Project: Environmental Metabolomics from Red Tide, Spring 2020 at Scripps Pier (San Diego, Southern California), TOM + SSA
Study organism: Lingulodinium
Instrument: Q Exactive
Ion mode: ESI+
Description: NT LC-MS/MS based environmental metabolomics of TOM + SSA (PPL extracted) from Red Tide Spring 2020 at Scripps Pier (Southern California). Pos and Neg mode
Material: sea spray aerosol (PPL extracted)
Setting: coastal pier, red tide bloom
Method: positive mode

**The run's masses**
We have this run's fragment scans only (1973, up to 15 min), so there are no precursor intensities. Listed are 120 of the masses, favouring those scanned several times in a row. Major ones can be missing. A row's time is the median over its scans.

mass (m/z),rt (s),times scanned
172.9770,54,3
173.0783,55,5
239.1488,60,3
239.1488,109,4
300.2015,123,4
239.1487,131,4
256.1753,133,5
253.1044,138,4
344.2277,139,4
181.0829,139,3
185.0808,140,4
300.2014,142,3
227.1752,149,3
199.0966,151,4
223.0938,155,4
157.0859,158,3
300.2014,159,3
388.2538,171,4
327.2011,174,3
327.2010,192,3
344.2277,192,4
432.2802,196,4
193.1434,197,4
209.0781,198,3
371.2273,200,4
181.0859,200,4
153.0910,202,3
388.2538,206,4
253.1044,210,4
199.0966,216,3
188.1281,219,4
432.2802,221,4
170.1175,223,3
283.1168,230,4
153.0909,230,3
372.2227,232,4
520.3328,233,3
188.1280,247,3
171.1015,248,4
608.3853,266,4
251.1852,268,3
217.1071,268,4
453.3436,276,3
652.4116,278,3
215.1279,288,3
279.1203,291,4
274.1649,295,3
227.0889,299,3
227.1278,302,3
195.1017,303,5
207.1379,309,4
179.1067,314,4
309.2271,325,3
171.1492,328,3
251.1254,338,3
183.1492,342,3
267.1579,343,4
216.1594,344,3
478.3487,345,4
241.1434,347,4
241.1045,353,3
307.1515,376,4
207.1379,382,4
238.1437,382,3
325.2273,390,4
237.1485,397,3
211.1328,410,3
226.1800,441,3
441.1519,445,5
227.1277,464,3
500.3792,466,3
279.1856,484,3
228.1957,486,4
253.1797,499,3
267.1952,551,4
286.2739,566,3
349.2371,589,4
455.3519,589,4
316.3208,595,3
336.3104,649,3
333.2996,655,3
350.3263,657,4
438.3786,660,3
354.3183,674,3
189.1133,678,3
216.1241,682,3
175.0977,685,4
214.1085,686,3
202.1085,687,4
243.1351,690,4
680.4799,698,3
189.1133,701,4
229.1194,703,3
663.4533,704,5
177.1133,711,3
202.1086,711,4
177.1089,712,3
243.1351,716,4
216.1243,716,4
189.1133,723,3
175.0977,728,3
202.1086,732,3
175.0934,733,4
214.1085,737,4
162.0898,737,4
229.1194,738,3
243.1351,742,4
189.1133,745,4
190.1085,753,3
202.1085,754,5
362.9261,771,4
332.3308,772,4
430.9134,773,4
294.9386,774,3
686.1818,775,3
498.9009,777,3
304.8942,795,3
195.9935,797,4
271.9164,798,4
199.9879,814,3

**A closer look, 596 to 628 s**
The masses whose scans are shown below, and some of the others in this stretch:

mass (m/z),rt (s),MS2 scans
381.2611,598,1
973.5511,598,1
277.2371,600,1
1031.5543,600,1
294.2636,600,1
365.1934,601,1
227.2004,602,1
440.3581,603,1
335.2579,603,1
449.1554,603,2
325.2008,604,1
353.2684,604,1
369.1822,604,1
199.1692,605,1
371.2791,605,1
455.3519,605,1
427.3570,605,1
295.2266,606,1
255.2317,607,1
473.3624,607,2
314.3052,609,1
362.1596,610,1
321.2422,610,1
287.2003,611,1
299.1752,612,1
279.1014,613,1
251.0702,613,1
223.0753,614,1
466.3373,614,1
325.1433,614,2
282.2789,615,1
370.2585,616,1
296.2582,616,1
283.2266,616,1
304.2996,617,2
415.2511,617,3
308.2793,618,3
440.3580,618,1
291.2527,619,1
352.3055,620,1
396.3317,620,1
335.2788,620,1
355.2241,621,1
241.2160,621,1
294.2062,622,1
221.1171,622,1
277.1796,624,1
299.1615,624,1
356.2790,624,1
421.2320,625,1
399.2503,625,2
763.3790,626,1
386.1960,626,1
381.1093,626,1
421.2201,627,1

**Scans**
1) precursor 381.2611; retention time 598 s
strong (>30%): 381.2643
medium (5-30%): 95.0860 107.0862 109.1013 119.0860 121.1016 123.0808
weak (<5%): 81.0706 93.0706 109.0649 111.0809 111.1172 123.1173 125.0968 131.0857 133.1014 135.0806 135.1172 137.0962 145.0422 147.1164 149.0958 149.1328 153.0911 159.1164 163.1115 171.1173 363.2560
Ion C20H38NaO5+, likely [M+Na]+ of C20H38O5; structure open. Another ion of the same compound would help confirm this.
Assigned peaks: 81.0706 C6H9+ | 93.0706 C7H9+ | 95.0860 C7H11+ | 107.0862 C8H11+ | 109.0649 C7H9O+ | 109.1013 C8H13+ | 111.0809 C7H11O+ | 111.1172 C8H15+ | 119.0860 C9H11+ | 121.1016 C9H13+ | 123.0808 C8H11O+ | 123.1173 C9H15+ | 125.0968 C8H13O+ | 131.0857 C10H11+ | 133.1014 C10H13+ | 135.0806 C9H11O+ | 135.1172 C10H15+ | 137.0962 C9H13O+ | 147.1164 C11H15+ | 149.0958 C10H13O+ | 149.1328 C11H17+ | 153.0911 C9H13O2+ | 159.1164 C12H15+ | 163.1115 C11H15O+ | 171.1173 C13H15+ | 381.2643 C20H38NaO5+ (precursor)

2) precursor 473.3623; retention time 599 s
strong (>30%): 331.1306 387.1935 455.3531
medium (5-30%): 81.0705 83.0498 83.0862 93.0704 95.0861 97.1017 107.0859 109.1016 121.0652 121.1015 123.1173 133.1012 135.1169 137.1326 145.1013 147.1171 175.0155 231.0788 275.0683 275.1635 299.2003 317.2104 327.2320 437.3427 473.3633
Ion formula C30H49O4+; adduct and structure open. Much of the strong signal is not assigned to this ion.

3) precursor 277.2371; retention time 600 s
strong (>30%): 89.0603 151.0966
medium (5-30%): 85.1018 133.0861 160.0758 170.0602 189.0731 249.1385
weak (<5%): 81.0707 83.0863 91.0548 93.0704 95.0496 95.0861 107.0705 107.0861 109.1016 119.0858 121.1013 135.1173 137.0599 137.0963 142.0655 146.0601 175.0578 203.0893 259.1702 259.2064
[M+H]+ of C15H32O4, probably 2-[2-(2-nonoxyethoxy)ethoxy]ethanol, CCCCCCCCCOCCOCCOCCO. Class: Organooxygen compounds.
Possible structures for C15H32O4 [M+H]+ (probability): 2-[2-(2-nonoxyethoxy)ethoxy]ethanol, CCCCCCCCCOCCOCCOCCO: 0.70 | 2-[2-[2-(2-methyloctoxy)ethoxy]ethoxy]ethanol, CCCCCCC(C)COCCOCCOCCO: 0.03 | something else: 0.27
Assigned peaks: 81.0707 C6H9+ | 85.1018 C6H13+ | 95.0861 C7H11+ | 107.0705 C4H11O3+ | 109.1016 C8H13+ | 151.0966 C6H15O4+

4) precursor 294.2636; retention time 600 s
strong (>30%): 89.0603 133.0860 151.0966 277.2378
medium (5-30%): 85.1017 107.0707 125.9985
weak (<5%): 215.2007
Comes out with scan 3, and the two masses fit one molecule, C15H32O4, as [M+H]+ there and [M+NH4]+ here. That would make the ion C15H36NO4+.
Possible structures for C15H32O4 [M+NH4]+ (probability): 2-[2-(2-nonoxyethoxy)ethoxy]ethanol, CCCCCCCCCOCCOCCOCCO: 0.45 | 2-[2-[2-(7-methyloctoxy)ethoxy]ethoxy]ethanol, CC(C)CCCCCCOCCOCCOCCO: 0.04 | something else: 0.51
Assigned peaks: 85.1017 C6H13+ | 107.0707 C4H11O3+ | 151.0966 C6H15O4+ | 277.2378 C15H33O4+

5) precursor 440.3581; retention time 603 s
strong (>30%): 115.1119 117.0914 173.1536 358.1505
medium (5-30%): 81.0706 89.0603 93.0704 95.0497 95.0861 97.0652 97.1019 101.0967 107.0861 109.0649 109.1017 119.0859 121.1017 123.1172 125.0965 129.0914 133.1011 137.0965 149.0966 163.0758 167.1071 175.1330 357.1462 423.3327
Ion C22H50NO7+, likely [M+NH4]+ of C22H46O7; structure open. Class: Organooxygen compounds.
Possible structures for C22H46O7 [M+NH4]+ (probability): CCCCOCC(C)OCC(C)OCC(C)OCC(C)OCC(C)OCC(C)O: 0.23 | CCCCOC(C)COC(C)COC(C)COC(C)COC(C)COC(C)CO: 0.07 | something else: 0.70
Assigned peaks: 81.0706 C6H9+ | 89.0603 C4H9O2+ | 93.0704 C7H9+ | 95.0497 C6H7O+ | 95.0861 C7H11+ | 97.0652 C6H9O+ | 97.1019 C7H13+ | 101.0967 C6H13O+ | 107.0861 C8H11+ | 109.0649 C7H9O+ | 109.1017 C8H13+ | 115.1119 C7H15O+ | 117.0914 C6H13O2+ | 119.0859 C9H11+ | 121.1017 C9H13+ | 123.1172 C9H15+ | 125.0965 C8H13O+ | 129.0914 C7H13O2+ | 133.1011 C10H13+ | 137.0965 C9H13O+ | 149.0966 C10H13O+ | 163.0758 C10H11O2+ | 167.1071 C10H15O2+ | 173.1536 C10H21O2+ | 175.1330 C9H19O3+ | 423.3327 C22H47O7+

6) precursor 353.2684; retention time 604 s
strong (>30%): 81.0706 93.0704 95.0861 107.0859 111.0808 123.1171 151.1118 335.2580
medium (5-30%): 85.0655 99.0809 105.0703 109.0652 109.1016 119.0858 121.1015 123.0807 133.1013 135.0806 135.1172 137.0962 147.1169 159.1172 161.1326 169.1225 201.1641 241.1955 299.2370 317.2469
Ion C21H37O4+, likely [M+H]+ of C21H36O4; structure open.
Assigned peaks: 81.0706 C6H9+ | 85.0655 C5H9O+ | 93.0704 C7H9+ | 95.0861 C7H11+ | 99.0809 C6H11O+ | 105.0703 C8H9+ | 107.0859 C8H11+ | 109.0652 C7H9O+ | 109.1016 C8H13+ | 111.0808 C7H11O+ | 119.0858 C9H11+ | 121.1015 C9H13+ | 123.0807 C8H11O+ | 123.1171 C9H15+ | 133.1013 C10H13+ | 135.0806 C9H11O+ | 135.1172 C10H15+ | 137.0962 C9H13O+ | 147.1169 C11H15+ | 151.1118 C10H15O+ | 159.1172 C12H15+ | 161.1326 C12H17+ | 169.1225 C10H17O2+ | 241.1955 C18H25+ | 299.2370 C21H31O+

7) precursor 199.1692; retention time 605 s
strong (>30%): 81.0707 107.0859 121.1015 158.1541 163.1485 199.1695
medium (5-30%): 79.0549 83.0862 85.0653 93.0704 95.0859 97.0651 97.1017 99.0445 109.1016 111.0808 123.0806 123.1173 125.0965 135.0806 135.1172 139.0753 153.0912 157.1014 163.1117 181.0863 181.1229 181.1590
Ion formula C12H23O2+; adduct and structure open.
Assigned peaks: 79.0549 C6H7+ | 81.0707 C6H9+ | 83.0862 C6H11+ | 85.0653 C5H9O+ | 93.0704 C7H9+ | 95.0859 C7H11+ | 97.0651 C6H9O+ | 97.1017 C7H13+ | 99.0445 C5H7O2+ | 107.0859 C8H11+ | 109.1016 C8H13+ | 111.0808 C7H11O+ | 121.1015 C9H13+ | 123.1173 C9H15+ | 125.0965 C8H13O+ | 135.1172 C10H15+ | 163.1485 C12H19+ | 181.1590 C12H21O+ | 199.1695 C12H23O2+ (precursor)

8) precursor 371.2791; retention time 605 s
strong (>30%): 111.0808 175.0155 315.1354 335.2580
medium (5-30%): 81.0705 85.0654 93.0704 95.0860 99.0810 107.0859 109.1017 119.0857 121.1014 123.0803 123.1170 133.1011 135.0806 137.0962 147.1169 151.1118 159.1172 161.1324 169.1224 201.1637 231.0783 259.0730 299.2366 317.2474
Tentative composition C21H39O5+.
Assigned peaks: 81.0705 C6H9+ | 85.0654 C5H9O+ | 93.0704 C7H9+ | 95.0860 C7H11+ | 99.0810 C6H11O+ | 107.0859 C8H11+ | 109.1017 C8H13+ | 111.0808 C7H11O+ | 119.0857 C9H11+ | 121.1014 C9H13+ | 123.0803 C8H11O+ | 123.1170 C9H15+ | 133.1011 C10H13+ | 135.0806 C9H11O+ | 137.0962 C9H13O+ | 147.1169 C11H15+ | 151.1118 C10H15O+ | 159.1172 C12H15+ | 161.1324 C12H17+ | 169.1224 C10H17O2+ | 201.1637 C15H21+

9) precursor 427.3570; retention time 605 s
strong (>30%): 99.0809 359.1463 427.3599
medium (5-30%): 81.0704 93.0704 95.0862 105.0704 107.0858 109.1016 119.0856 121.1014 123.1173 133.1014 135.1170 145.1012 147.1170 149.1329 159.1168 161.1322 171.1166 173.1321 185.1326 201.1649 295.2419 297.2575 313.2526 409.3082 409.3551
Tentative composition C29H47O2+.
Possible structures for C29H46O2 [M+H]+ (probability): C=C(C(=O)CC(C)C1CCC2C3=CCC4C(C)C(O)CCC4(C)C3CCC21C)C(C)C: 0.17 | C=CC(O)(C=CC(C)C1CCC2C3CC=C4CC(O)CCC4(C)C3CCC12C)C(C)C: 0.05 | CC(C)=CC(=O)CC(C)C1CCC2C3CC=C4C(C)(C)C(O)CCC4(C)C3CCC12C: 0.04 | something else: 0.74
Assigned peaks: 81.0704 C6H9+ | 93.0704 C7H9+ | 95.0862 C7H11+ | 99.0809 C6H11O+ | 105.0704 C8H9+ | 107.0858 C8H11+ | 109.1016 C8H13+ | 119.0856 C9H11+ | 121.1014 C9H13+ | 123.1173 C9H15+ | 133.1014 C10H13+ | 135.1170 C10H15+ | 145.1012 C11H13+ | 147.1170 C11H15+ | 149.1329 C11H17+ | 159.1168 C12H15+ | 161.1322 C12H17+ | 171.1166 C13H15+ | 173.1321 C13H17+ | 185.1326 C14H17+ | 201.1649 C15H21+ | 427.3599 C29H47O2+ (precursor)

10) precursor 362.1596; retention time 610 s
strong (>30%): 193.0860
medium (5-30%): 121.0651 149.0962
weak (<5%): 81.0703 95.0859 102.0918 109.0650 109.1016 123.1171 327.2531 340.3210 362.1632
Ion C19H24NO6+, likely [M+NH4]+ of C19H20O6; structure open. Class: Benzene and substituted derivatives.
Possible structures for C19H20O6 [M+NH4]+ (probability): COC(=O)Oc1ccc(C(C)(C)c2ccc(OC(=O)OC)cc2)cc1: 0.21 | something else: 0.79
Assigned peaks: 109.0650 C7H9O+ | 121.0651 C8H9O+ | 149.0962 C10H13O+ | 193.0860 C11H13O3+ | 362.1632 C19H24NO6+ (precursor)

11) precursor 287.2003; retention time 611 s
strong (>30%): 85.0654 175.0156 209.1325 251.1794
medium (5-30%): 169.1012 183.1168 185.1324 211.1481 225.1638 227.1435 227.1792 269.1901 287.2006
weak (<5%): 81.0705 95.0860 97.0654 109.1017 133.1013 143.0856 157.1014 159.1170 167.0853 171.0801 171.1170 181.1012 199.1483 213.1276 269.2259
Ion C19H27O2+, likely [M+H]+ of C19H26O2; structure open.
Possible structures for C19H26O2 [M+H]+ (probability): CC12CCC3C(=CC=C4CC(O)CCC43C)C1CCC2=O: 0.07 | 19-Nor-4-hydroxyabieta-8,11,13-trien-7-one, CC(C)c1ccc2c(c1)C(=O)CC1C(C)(O)CCCC21C: 0.04 | something else: 0.89
Assigned peaks: 85.0654 C5H9O+ | 157.1014 C12H13+ | 169.1012 C13H13+ | 183.1168 C14H15+ | 185.1324 C14H17+ | 209.1325 C16H17+ | 211.1481 C16H19+ | 213.1276 C15H17O+ | 225.1638 C17H21+ | 227.1435 C16H19O+ | 227.1792 C17H23+ | 251.1794 C19H23+ | 269.1901 C19H25O+ | 287.2006 C19H27O2+ (precursor)

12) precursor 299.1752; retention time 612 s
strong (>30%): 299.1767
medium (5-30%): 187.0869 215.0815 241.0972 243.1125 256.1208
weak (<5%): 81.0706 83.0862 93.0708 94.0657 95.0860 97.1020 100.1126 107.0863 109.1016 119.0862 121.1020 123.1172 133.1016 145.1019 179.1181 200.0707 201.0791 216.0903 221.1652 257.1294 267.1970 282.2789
Ion formula C18H23N2O2+; adduct and structure open. Class: Organonitrogen compounds.
Assigned peaks: 81.0706 C6H9+ | 83.0862 C6H11+ | 93.0708 C7H9+ | 94.0657 C6H8N+ | 95.0860 C7H11+ | 97.1020 C7H13+ | 100.1126 C6H14N+ | 107.0863 C8H11+ | 109.1016 C8H13+ | 119.0862 C9H11+ | 121.1020 C9H13+ | 123.1172 C9H15+ | 133.1016 C10H13+ | 145.1019 C11H13+ | 179.1181 C10H15N2O+ | 187.0869 C11H11N2O+ | 200.0707 C12H10NO2+ | 215.0815 C12H11N2O2+ | 241.0972 C14H13N2O2+ | 256.1208 C15H16N2O2+• | 257.1294 C15H17N2O2+ | 299.1767 C18H23N2O2+ (precursor)

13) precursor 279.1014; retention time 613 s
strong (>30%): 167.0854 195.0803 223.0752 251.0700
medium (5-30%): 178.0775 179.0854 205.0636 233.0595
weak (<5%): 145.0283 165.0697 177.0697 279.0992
Ion C18H15O3+, likely [M+H]+ of C18H14O3; structure open.
Possible structures for C18H14O3 [M+H]+ (probability): 2-ethoxy-3-phenylnaphthalene-1,4-dione, CCOC1=C(c2ccccc2)C(=O)c2ccccc2C1=O: 0.34 | 2-ethoxy-6-phenylnaphthalene-1,4-dione, CCOC1=CC(=O)c2cc(-c3ccccc3)ccc2C1=O: 0.12 | 2-(4-ethoxyphenyl)naphthalene-1,4-dione, CCOc1ccc(C2=CC(=O)c3ccccc3C2=O)cc1: 0.05 | 2-ethoxy-5-phenylnaphthalene-1,4-dione, CCOC1=CC(=O)c2c(cccc2-c2ccccc2)C1=O: 0.03 | something else: 0.46
Assigned peaks: 167.0854 C13H11+ | 177.0697 C14H9+ | 179.0854 C14H11+ | 195.0803 C14H11O+ | 223.0752 C15H11O2+ | 279.0992 C18H15O3+ (precursor)

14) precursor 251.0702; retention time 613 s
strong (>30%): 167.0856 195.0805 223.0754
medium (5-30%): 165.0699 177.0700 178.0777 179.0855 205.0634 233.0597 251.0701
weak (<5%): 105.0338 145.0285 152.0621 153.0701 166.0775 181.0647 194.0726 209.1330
Ion C16H11O3+, likely [M+H]+ of C16H10O3; structure open.
Possible structures for C16H10O3 [M+H]+ (probability): 2-oxo-3-phenylchromene-4-carbaldehyde, O=Cc1c(-c2ccccc2)c(=O)oc2ccccc12: 0.18 | 2,3-Diphenylmaleic anhydride, O=C1OC(=O)C(c2ccccc2)=C1c1ccccc1: 0.09 | 1-oxo-4-phenylisochromene-3-carbaldehyde, O=Cc1oc(=O)c2ccccc2c1-c1ccccc1: 0.05 | O=Cc1ccccc1-c1cc2ccccc2oc1=O (in silico): 0.03 | something else: 0.65
Assigned peaks: 145.0285 C9H5O2+ | 165.0699 C13H9+ | 167.0856 C13H11+ | 177.0700 C14H9+ | 178.0777 C14H10+• | 179.0855 C14H11+ | 181.0647 C13H9O+ | 195.0805 C14H11O+ | 223.0754 C15H11O2+ | 233.0597 C16H9O2+ | 251.0701 C16H11O3+ (precursor)

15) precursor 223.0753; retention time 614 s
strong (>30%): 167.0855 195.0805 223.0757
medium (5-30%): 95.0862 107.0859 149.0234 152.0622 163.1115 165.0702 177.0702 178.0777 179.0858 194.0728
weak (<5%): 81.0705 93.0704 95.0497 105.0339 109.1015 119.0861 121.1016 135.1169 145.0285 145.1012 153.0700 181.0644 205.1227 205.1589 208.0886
Ion formula C15H11O2+; adduct and structure open.
Assigned peaks: 105.0339 C7H5O+ | 145.0285 C9H5O2+ | 153.0700 C12H9+ | 165.0702 C13H9+ | 167.0855 C13H11+ | 177.0702 C14H9+ | 178.0777 C14H10+• | 179.0858 C14H11+ | 181.0644 C13H9O+ | 195.0805 C14H11O+ | 223.0757 C15H11O2+ (precursor)

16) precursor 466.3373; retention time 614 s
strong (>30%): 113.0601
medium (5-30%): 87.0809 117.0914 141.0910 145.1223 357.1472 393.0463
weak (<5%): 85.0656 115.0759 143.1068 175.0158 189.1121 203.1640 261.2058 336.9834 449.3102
Ion C23H48NO8+, likely [M+NH4]+ of C23H44O8; structure open.
Assigned peaks: 87.0809 C5H11O+ | 113.0601 C6H9O2+ | 117.0914 C6H13O2+ | 141.0910 C8H13O2+ | 145.1223 C8H17O2+ | 203.1640 C11H23O3+

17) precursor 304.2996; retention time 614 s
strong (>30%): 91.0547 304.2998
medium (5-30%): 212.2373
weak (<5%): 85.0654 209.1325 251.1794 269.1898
Ion formula C21H38N+; adduct and structure open. Class: Benzene and substituted derivatives.
Assigned peaks: 91.0547 C7H7+ | 212.2373 C14H30N+ | 304.2998 C21H38N+ (precursor)

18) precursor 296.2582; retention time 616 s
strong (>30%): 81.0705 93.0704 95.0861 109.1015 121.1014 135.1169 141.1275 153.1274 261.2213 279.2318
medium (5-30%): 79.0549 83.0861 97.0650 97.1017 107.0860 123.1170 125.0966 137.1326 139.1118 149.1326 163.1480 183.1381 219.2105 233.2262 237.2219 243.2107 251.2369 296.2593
Ion formula C18H34NO2+; adduct and structure open.
Assigned peaks: 79.0549 C6H7+ | 81.0705 C6H9+ | 83.0861 C6H11+ | 93.0704 C7H9+ | 95.0861 C7H11+ | 97.0650 C6H9O+ | 97.1017 C7H13+ | 107.0860 C8H11+ | 109.1015 C8H13+ | 121.1014 C9H13+ | 123.1170 C9H15+ | 125.0966 C8H13O+ | 135.1169 C10H15+ | 137.1326 C10H17+ | 139.1118 C9H15O+ | 141.1275 C9H17O+ | 149.1326 C11H17+ | 153.1274 C10H17O+ | 163.1480 C12H19+ | 183.1381 C11H19O2+ | 219.2105 C16H27+ | 233.2262 C17H29+ | 237.2219 C16H29O+ | 243.2107 C18H27+ | 251.2369 C17H31O+ | 261.2213 C18H29O+ | 296.2593 C18H34NO2+ (precursor)

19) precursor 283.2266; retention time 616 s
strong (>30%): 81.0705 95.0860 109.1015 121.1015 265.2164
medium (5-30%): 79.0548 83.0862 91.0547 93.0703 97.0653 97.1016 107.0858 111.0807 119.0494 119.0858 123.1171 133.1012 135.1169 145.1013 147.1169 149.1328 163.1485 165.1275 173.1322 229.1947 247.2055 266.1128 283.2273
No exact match. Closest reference: FA 18:2;O ([M+H]+ 297.2424), shifted by -14.0157 (-CH2). So [M+H]+ of C17H30O3. Reads as one CH2 fewer (demethylated form or lower homolog). Treat the relationship as a lead only.
Assigned peaks: 79.0548 C6H7+ | 81.0705 C6H9+ | 83.0862 C6H11+ | 91.0547 C7H7+ | 93.0703 C7H9+ | 95.0860 C7H11+ | 97.0653 C6H9O+ | 97.1016 C7H13+ | 107.0858 C8H11+ | 109.1015 C8H13+ | 111.0807 C7H11O+ | 119.0858 C9H11+ | 121.1015 C9H13+ | 123.1171 C9H15+ | 133.1012 C10H13+ | 135.1169 C10H15+ | 145.1013 C11H13+ | 147.1169 C11H15+ | 149.1328 C11H17+ | 163.1485 C12H19+ | 165.1275 C11H17O+ | 247.2055 C17H27O+ | 265.2164 C17H29O2+ | 283.2273 C17H31O3+ (precursor)

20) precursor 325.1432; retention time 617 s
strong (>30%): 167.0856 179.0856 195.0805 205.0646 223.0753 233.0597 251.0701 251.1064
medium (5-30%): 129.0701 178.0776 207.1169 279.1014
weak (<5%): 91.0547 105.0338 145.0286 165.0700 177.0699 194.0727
Ion C20H21O4+, likely [M+H]+ of C20H20O4; structure open.
Possible structures for C20H20O4 [M+H]+ (probability): diethyl (E)-2,3-diphenylbut-2-enedioate, CCOC(=O)C(=C(C(=O)OCC)c1ccccc1)c1ccccc1: 0.34 | something else: 0.66
Assigned peaks: 129.0701 C10H9+ | 167.0856 C13H11+ | 179.0856 C14H11+ | 195.0805 C14H11O+ | 205.0646 C15H9O+ | 207.1169 C16H15+ | 223.0753 C15H11O2+

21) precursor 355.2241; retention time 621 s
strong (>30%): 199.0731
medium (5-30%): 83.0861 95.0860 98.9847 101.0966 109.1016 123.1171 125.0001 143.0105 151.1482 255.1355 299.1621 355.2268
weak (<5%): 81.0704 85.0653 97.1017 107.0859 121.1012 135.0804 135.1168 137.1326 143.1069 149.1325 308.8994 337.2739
Ion C16H36O6P+, likely [M+H]+ of C16H35O6P; structure open. Class: Organic phosphoric acids and derivatives.
Possible structures for C16H35O6P [M+H]+ (probability): CCCCOCCOP(=O)(OCCCC)OCCOCCCC (in silico): 0.22 | something else: 0.78
Assigned peaks: 81.0704 C6H9+ | 83.0861 C6H11+ | 95.0860 C7H11+ | 98.9847 H4O4P+ | 101.0966 C6H13O+ | 109.1016 C8H13+ | 123.1171 C9H15+ | 125.0001 C2H6O4P+ | 143.0105 C2H8O5P+ | 151.1482 C11H19+ | 199.0731 C6H16O5P+ | 299.1621 C12H28O6P+ | 355.2268 C16H36O6P+ (precursor)

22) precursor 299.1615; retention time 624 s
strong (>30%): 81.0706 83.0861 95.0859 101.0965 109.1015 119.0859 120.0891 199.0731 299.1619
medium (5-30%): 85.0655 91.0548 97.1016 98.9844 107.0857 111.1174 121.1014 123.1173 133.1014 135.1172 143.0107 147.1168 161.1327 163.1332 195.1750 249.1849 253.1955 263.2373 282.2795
Ion formula C17H24NaO3+; adduct and structure open. Another ion of the same compound would help confirm this.
Assigned peaks: 81.0706 C6H9+ | 83.0861 C6H11+ | 85.0655 C5H9O+ | 91.0548 C7H7+ | 95.0859 C7H11+ | 97.1016 C7H13+ | 101.0965 C6H13O+ | 107.0857 C8H11+ | 109.1015 C8H13+ | 111.1174 C8H15+ | 119.0859 C9H11+ | 121.1014 C9H13+ | 123.1173 C9H15+ | 133.1014 C10H13+ | 135.1172 C10H15+ | 143.0107 C7H4NaO2+ | 147.1168 C11H15+ | 161.1327 C12H17+ | 163.1332 C8H19O3+ | 195.1750 C13H23O+ | 199.0731 C11H12NaO2+ | 299.1619 C17H24NaO3+ (precursor)

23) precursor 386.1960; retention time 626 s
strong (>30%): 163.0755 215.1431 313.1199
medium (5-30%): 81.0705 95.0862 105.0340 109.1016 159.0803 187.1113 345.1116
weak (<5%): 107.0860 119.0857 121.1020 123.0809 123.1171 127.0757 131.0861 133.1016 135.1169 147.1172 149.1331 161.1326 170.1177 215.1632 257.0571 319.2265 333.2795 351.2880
Tentative composition C22H28NO5+.
Assigned peaks: 81.0705 C6H9+ | 95.0862 C7H11+ | 105.0340 C7H5O+ | 107.0860 C8H11+ | 109.1016 C8H13+ | 121.1020 C9H13+ | 123.1171 C9H15+ | 131.0861 C10H11+ | 133.1016 C10H13+ | 159.0803 C11H11O+ | 163.0755 C10H11O2+ | 215.1431 C15H19O+

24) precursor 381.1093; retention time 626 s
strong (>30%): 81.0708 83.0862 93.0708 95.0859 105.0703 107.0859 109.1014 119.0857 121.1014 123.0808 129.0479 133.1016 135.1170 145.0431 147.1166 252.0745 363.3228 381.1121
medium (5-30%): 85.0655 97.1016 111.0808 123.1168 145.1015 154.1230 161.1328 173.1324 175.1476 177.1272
Tentatively Di(propylene glycol) dibenzoate, CC(COCC(C)OC(=O)c1ccccc1)OC(=O)c1ccccc1 or a related isomer (C20H22O5, [M+K]+). Class: Benzene and substituted derivatives. Another ion of the same compound would help confirm this.
Assigned peaks: 81.0708 C6H9+ | 83.0862 C6H11+ | 85.0655 C5H9O+ | 93.0708 C7H9+ | 95.0859 C7H11+ | 97.1016 C7H13+ | 105.0703 C8H9+ | 107.0859 C8H11+ | 109.1014 C8H13+ | 111.0808 C7H11O+ | 119.0857 C9H11+ | 121.1014 C9H13+ | 123.0808 C8H11O+ | 123.1168 C9H15+ | 133.1016 C10H13+ | 135.1170 C10H15+ | 145.1015 C11H13+ | 147.1166 C11H15+ | 161.1328 C12H17+ | 173.1324 C13H17+ | 177.1272 C12H17O+ | 381.1121 C20H22KO5+ (precursor)

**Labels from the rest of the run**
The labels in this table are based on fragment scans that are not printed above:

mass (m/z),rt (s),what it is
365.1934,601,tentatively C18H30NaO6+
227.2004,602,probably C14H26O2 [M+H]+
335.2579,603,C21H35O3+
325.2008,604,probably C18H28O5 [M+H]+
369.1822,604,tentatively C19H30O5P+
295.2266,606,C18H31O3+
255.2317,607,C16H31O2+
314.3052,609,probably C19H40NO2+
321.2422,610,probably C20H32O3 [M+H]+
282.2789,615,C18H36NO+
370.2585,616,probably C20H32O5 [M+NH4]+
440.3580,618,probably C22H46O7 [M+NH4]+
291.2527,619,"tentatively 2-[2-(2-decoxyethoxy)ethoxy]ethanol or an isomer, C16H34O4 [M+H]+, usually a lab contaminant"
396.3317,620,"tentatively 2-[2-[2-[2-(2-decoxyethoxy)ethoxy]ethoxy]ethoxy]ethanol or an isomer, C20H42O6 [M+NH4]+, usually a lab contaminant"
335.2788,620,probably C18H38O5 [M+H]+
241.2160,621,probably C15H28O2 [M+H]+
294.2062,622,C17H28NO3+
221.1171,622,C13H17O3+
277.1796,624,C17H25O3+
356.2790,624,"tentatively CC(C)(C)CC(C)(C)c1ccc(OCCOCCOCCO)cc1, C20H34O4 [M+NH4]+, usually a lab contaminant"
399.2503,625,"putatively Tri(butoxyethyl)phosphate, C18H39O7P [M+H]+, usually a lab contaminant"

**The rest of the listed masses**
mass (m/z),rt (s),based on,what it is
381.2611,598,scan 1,probably C20H38O5 [M+Na]+
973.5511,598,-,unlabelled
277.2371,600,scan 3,"likely 2-[2-(2-nonoxyethoxy)ethoxy]ethanol, C15H32O4 [M+H]+, usually a lab contaminant"
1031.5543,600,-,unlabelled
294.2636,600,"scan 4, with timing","probably [M+NH4]+ of the molecule that gives 277.2371 (likely 2-[2-(2-nonoxyethoxy)ethoxy]ethanol), usually a lab contaminant"
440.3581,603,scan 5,probably C22H46O7 [M+NH4]+
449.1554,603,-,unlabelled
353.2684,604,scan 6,probably C21H36O4 [M+H]+
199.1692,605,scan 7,C12H23O2+
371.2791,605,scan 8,tentatively C21H39O5+
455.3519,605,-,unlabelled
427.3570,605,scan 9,tentatively C29H47O2+
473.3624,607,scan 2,probably C30H49O4+ (the spectrum may be mixed)
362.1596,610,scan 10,probably C19H20O6 [M+NH4]+
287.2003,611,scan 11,probably C19H26O2 [M+H]+
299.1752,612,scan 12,C18H23N2O2+
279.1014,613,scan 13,probably C18H14O3 [M+H]+
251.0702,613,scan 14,probably C16H10O3 [M+H]+
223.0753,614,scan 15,C15H11O2+
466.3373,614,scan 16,probably C23H44O8 [M+NH4]+
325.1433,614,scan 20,probably C20H20O4 [M+H]+
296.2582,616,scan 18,C18H34NO2+
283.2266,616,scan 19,probably C17H30O3 [M+H]+
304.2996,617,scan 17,C21H38N+
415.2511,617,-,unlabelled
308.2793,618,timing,"probably [M+NH4]+ of the molecule that gives 291.2527 (tentatively 2-[2-(2-decoxyethoxy)ethoxy]ethanol or an isomer), usually a lab contaminant"
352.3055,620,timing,probably [M+NH4]+ of the molecule that gives 335.2788 (C18H38O5)
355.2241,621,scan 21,probably C16H35O6P [M+H]+
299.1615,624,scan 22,probably C17H24NaO3+
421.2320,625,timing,"probably [M+Na]+ of the molecule that gives 399.2503 (putatively Tri(butoxyethyl)phosphate), usually a lab contaminant"
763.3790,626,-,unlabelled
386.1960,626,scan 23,tentatively C22H28NO5+
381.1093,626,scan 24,"tentatively Di(propylene glycol) dibenzoate or an isomer, C20H22O5 [M+K]+, usually a lab contaminant"
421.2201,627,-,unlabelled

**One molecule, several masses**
- At 600 s, 2 masses probably come from one molecule, likely 2-[2-(2-nonoxyethoxy)ethoxy]ethanol (C15H32O4), usually a lab contaminant: 277.2371 [M+H]+ and 294.2636 [M+NH4]+.
- At 619 s, 2 masses probably come from one molecule, tentatively 2-[2-(2-decoxyethoxy)ethoxy]ethanol or an isomer (C16H34O4), usually a lab contaminant: 291.2527 [M+H]+ and 308.2793 [M+NH4]+.
- At 620 s, 2 masses probably come from one molecule, C18H38O5: 335.2788 [M+H]+ and 352.3055 [M+NH4]+.
- At 625 s, 2 masses probably come from one molecule, putatively Tri(butoxyethyl)phosphate (C18H39O7P), usually a lab contaminant: 399.2503 [M+H]+ and 421.2320 [M+Na]+.